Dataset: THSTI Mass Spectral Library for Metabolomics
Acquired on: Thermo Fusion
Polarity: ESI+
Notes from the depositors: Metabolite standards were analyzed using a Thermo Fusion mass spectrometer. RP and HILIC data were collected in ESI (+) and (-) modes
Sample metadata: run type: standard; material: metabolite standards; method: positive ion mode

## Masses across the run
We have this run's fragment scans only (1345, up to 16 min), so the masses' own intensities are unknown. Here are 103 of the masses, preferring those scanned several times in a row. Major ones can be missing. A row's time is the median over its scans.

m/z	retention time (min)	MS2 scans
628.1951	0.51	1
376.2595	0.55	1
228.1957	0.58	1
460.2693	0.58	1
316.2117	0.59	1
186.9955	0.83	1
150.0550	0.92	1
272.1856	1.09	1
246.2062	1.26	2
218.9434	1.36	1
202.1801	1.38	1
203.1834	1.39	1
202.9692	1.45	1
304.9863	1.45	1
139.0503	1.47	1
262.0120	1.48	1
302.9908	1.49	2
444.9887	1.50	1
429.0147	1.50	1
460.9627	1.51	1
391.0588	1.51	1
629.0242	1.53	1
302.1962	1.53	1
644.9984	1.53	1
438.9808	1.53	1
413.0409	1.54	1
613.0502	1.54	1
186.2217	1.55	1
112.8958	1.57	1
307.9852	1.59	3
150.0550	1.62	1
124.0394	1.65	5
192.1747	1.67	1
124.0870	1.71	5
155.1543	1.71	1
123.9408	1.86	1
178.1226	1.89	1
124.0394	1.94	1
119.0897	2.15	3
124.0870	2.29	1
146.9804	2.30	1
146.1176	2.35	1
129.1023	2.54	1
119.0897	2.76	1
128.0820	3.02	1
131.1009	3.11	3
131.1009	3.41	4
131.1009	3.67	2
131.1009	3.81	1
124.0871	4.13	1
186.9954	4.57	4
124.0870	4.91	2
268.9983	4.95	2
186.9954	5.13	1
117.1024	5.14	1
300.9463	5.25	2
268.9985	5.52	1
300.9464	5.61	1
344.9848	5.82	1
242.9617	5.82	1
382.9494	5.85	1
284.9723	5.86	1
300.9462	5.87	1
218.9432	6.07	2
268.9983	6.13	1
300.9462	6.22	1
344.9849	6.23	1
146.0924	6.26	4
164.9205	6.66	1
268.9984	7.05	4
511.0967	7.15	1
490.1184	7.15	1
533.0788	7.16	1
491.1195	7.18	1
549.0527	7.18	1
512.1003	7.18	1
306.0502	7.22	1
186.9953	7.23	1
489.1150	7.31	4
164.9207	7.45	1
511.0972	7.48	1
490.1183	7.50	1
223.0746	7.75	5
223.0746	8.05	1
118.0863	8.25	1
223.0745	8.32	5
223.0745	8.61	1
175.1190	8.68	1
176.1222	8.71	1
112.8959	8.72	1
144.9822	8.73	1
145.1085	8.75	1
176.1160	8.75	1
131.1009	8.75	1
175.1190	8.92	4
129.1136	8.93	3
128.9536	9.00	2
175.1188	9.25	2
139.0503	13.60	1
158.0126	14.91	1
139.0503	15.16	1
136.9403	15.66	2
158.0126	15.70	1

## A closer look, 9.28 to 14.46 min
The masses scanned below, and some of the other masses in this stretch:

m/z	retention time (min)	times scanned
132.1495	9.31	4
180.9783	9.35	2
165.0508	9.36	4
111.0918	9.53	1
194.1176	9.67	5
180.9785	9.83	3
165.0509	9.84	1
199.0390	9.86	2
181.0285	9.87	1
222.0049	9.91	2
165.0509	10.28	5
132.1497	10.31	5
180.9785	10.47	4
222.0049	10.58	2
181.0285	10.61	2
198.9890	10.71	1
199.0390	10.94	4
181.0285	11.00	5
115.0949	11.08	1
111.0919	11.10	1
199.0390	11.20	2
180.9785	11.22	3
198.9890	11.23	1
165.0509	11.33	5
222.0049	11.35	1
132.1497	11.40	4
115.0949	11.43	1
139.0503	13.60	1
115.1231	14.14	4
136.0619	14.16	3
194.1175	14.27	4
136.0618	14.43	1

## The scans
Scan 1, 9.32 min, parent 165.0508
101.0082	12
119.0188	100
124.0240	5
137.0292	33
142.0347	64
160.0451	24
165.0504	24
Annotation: Reads as magnesium adduct ion (MgC6H9N2O2+).

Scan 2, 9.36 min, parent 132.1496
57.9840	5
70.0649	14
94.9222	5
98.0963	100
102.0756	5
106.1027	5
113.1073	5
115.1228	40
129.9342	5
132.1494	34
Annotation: Ion formula probably C6H18N3+. The call may need more than this one scan. Much of the strong signal is not assigned to this ion.

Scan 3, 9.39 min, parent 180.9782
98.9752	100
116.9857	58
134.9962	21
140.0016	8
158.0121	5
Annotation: Likely inorganic or metal-containing ion.

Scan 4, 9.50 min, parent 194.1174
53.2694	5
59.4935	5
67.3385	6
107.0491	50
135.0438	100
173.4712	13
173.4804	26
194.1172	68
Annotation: Composition C11H16NO2+; not identified further.
Assigned peaks:
m/z 194.1172 C11H16NO2+ precursor
m/z 135.0438 C8H7O2+ loss of C3H9N
m/z 107.0491 C7H7O+ loss of C4H9NO

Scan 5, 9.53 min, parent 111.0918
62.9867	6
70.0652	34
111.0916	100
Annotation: Composition C6H11N2+; not identified further. A better scan would help confirm this.
Assigned peaks:
m/z 111.0916 C6H11N2+ precursor
m/z 70.0652 C4H8N+ loss of C2H3N

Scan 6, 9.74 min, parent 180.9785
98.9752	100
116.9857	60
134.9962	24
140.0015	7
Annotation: Likely inorganic or metal-containing ion.

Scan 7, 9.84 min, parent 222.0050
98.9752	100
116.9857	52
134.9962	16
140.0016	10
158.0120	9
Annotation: Reads as calcium adduct ion (CaC6H9NO4Na+).

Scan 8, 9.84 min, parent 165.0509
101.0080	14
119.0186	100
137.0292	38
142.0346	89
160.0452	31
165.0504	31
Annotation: Reads as magnesium adduct ion (MgC6H9N2O2+).

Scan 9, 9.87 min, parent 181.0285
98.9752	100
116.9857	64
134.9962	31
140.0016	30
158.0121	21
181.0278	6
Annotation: Reads as calcium adduct ion (CaC6H9N2O2+).

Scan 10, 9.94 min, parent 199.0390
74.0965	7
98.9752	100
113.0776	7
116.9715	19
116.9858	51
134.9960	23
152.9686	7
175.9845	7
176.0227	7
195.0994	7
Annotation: Likely inorganic or metal-containing ion.

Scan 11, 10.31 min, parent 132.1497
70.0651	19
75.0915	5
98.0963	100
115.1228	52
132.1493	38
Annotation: Bis(3-aminopropyl)amine, NCCCNCCCN; C6H17N3, [M+H]+. No standard was run.

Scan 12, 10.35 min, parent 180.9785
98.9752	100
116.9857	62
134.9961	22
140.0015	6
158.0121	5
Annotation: Likely inorganic or metal-containing ion.

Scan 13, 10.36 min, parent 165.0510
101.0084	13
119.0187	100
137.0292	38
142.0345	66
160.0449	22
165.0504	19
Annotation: Reads as magnesium adduct ion (MgC6H9N2O2+).

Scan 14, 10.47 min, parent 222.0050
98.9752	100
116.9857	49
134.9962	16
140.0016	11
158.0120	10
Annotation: Reads as calcium adduct ion (CaC5H10O7+).

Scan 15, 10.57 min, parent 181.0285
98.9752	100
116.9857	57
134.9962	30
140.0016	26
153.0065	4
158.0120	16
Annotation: Reads as calcium adduct ion (CaC6H9N2O2+).

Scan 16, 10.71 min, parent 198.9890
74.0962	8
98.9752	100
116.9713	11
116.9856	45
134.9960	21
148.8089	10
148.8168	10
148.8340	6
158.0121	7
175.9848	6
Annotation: Reads as calcium adduct ion (CaC4H8O5Na+).

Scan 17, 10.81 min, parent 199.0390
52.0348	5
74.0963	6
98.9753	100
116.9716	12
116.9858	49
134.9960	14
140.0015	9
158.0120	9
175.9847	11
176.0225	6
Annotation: Likely inorganic or metal-containing ion.

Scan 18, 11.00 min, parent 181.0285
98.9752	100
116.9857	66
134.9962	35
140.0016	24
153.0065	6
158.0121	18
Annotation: Reads as calcium adduct ion (CaC6H9N2O2+).

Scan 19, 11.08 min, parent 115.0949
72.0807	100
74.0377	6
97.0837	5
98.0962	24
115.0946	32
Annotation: Tentatively Caprolactam, OC1=NCCCCC1 (C6H11NO, [M+H]+). The selected precursor is its M+1 isotope peak.

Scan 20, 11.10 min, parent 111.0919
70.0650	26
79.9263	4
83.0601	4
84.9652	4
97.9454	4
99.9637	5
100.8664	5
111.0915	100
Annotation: Ion formula probably C6H11N2+.
Assigned peaks:
m/z 111.0915 C6H11N2+ precursor
m/z 83.0601 C4H7N2+ loss of C2H4
m/z 70.0650 C4H8N+ loss of C2H3N

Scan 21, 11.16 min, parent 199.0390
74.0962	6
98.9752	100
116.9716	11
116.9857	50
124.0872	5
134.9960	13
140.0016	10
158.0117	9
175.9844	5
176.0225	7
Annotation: Likely inorganic or metal-containing ion.

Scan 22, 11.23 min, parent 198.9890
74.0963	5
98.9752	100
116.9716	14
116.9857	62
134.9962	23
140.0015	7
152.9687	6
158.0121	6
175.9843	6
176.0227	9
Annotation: Reads as calcium adduct ion (CaC4H8O5Na+).

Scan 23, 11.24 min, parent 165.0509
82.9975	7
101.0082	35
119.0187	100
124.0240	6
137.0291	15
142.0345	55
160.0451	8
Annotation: Reads as magnesium adduct ion (MgC6H9N2O2+).

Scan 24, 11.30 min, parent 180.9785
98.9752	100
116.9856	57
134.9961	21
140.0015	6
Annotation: Likely inorganic or metal-containing ion.

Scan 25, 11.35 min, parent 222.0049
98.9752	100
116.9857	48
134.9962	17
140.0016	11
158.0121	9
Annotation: Reads as calcium adduct ion (CaC5H10O7+).

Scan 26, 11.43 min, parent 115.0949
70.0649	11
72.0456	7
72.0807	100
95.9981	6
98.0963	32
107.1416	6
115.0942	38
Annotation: Tentatively Caprolactam, OC1=NCCCCC1 (C6H11NO, [M+H]+). The selected precursor is its M+1 isotope peak.

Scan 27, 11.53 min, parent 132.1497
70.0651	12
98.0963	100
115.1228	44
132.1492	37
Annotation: Bis(3-aminopropyl)amine, NCCCNCCCN; C6H17N3, [M+H]+. No standard was run. Much of the strong signal is not assigned to this ion.

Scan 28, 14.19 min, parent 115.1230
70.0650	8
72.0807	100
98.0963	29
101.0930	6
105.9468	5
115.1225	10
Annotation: Composition C6H15N2+; not identified further.
Assigned peaks:
m/z 115.1225 C6H15N2+ precursor
m/z 98.0963 C6H12N+ loss of NH3
m/z 72.0807 C4H10N+ loss of C2H5N
m/z 70.0650 C4H8N+ loss of C2H7N

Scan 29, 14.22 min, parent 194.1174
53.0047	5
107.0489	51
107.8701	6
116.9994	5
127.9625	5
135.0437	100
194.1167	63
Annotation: Composition C11H16NO2+; not identified further.
Assigned peaks:
m/z 194.1167 C11H16NO2+ precursor
m/z 135.0437 C8H7O2+ loss of C3H9N
m/z 107.0489 C7H7O+ loss of C4H9NO

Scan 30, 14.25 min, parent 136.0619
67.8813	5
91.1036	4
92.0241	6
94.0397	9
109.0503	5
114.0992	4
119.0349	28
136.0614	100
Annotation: Composition C5H6N5+; not identified further. Likely class: Imidazopyrimidines.
Assigned peaks:
m/z 136.0614 C5H6N5+ precursor
m/z 119.0349 C5H3N4+ loss of NH3
m/z 109.0503 C4H5N4+ loss of HCN
m/z 94.0397 C4H4N3+ loss of CH2N2
m/z 92.0241 C4H2N3+ loss of CH4N2

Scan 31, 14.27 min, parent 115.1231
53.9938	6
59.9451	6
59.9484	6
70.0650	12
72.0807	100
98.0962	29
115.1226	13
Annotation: Composition C6H15N2+; not identified further.
Assigned peaks:
m/z 115.1226 C6H15N2+ precursor
m/z 98.0962 C6H12N+ loss of NH3
m/z 72.0807 C4H10N+ loss of C2H5N
m/z 70.0650 C4H8N+ loss of C2H7N

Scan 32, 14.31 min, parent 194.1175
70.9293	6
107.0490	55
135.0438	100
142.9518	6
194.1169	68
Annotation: Composition C11H16NO2+; not identified further.
Assigned peaks:
m/z 194.1169 C11H16NO2+ precursor
m/z 135.0438 C8H7O2+ loss of C3H9N
m/z 107.0490 C7H7O+ loss of C4H9NO

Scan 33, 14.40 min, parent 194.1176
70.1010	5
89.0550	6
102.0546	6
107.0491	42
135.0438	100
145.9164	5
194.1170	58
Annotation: Composition C11H16NO2+; not identified further.
Assigned peaks:
m/z 194.1170 C11H16NO2+ precursor
m/z 135.0438 C8H7O2+ loss of C3H9N
m/z 107.0491 C7H7O+ loss of C4H9NO
m/z 102.0546 C4H8NO2+ loss of C7H8

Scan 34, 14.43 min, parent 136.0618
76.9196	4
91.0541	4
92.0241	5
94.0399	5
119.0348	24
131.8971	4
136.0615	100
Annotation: Composition C5H6N5+; not identified further. Likely class: Imidazopyrimidines.
Assigned peaks:
m/z 136.0615 C5H6N5+ precursor
m/z 119.0348 C5H3N4+ loss of NH3
m/z 94.0399 C4H4N3+ loss of CH2N2
m/z 92.0241 C4H2N3+ loss of CH4N2

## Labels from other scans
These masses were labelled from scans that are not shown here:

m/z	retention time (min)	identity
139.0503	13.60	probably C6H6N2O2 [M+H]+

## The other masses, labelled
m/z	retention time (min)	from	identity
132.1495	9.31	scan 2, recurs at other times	tentatively C6H18N3+ (the spectrum may be mixed) (perhaps background, or a peak's tail)
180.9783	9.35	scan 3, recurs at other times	probably an inorganic or metal-containing ion (perhaps background, or a peak's tail)
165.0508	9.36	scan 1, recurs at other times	probably a magnesium adduct ion (perhaps background, or a peak's tail)
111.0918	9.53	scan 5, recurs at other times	probably C6H11N2+ (perhaps background, or a peak's tail)
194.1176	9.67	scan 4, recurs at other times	C11H16NO2+ (perhaps background, or a peak's tail)
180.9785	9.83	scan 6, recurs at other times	probably an inorganic or metal-containing ion (perhaps background, or a peak's tail)
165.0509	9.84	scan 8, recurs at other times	probably a magnesium adduct ion (perhaps background, or a peak's tail)
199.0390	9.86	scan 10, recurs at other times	probably an inorganic or metal-containing ion (perhaps background, or a peak's tail)
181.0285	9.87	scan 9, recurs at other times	probably a calcium adduct ion (perhaps background, or a peak's tail)
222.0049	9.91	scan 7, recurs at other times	probably a calcium adduct ion (perhaps background, or a peak's tail)
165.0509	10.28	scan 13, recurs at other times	probably a magnesium adduct ion (perhaps background, or a peak's tail)
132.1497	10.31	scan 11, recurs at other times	likely Bis(3-aminopropyl)amine, C6H17N3 [M+H]+, usually a lab contaminant (perhaps background, or a peak's tail)
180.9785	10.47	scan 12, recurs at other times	probably an inorganic or metal-containing ion (perhaps background, or a peak's tail)
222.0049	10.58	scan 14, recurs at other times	probably a calcium adduct ion (perhaps background, or a peak's tail)
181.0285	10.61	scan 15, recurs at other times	probably a calcium adduct ion (perhaps background, or a peak's tail)
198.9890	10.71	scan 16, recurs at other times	probably a calcium adduct ion (perhaps background, or a peak's tail)
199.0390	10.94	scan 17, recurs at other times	probably an inorganic or metal-containing ion (perhaps background, or a peak's tail)
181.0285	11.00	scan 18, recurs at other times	probably a calcium adduct ion (perhaps background, or a peak's tail)
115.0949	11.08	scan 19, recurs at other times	perhaps an isotope peak of C6H12NO+ (perhaps background, or a peak's tail)
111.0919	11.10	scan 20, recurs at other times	tentatively C6H11N2+ (perhaps background, or a peak's tail)
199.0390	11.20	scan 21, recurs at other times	probably an inorganic or metal-containing ion (perhaps background, or a peak's tail)
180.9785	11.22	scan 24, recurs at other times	probably an inorganic or metal-containing ion (perhaps background, or a peak's tail)
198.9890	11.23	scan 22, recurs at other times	probably a calcium adduct ion (perhaps background, or a peak's tail)
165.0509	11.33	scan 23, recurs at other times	probably a magnesium adduct ion (perhaps background, or a peak's tail)
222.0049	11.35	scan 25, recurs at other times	probably a calcium adduct ion (perhaps background, or a peak's tail)
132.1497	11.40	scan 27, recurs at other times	likely Bis(3-aminopropyl)amine, C6H17N3 [M+H]+ (the spectrum may be mixed), usually a lab contaminant (perhaps background, or a peak's tail)
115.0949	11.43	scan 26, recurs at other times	perhaps an isotope peak of C6H12NO+ (perhaps background, or a peak's tail)
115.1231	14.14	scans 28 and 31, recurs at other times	C6H15N2+ (perhaps background, or a peak's tail)
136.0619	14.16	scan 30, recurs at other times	C5H6N5+ (perhaps background, or a peak's tail)
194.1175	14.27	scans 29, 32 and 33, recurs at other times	C11H16NO2+ (perhaps background, or a peak's tail)
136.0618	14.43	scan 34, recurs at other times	C5H6N5+ (perhaps background, or a peak's tail)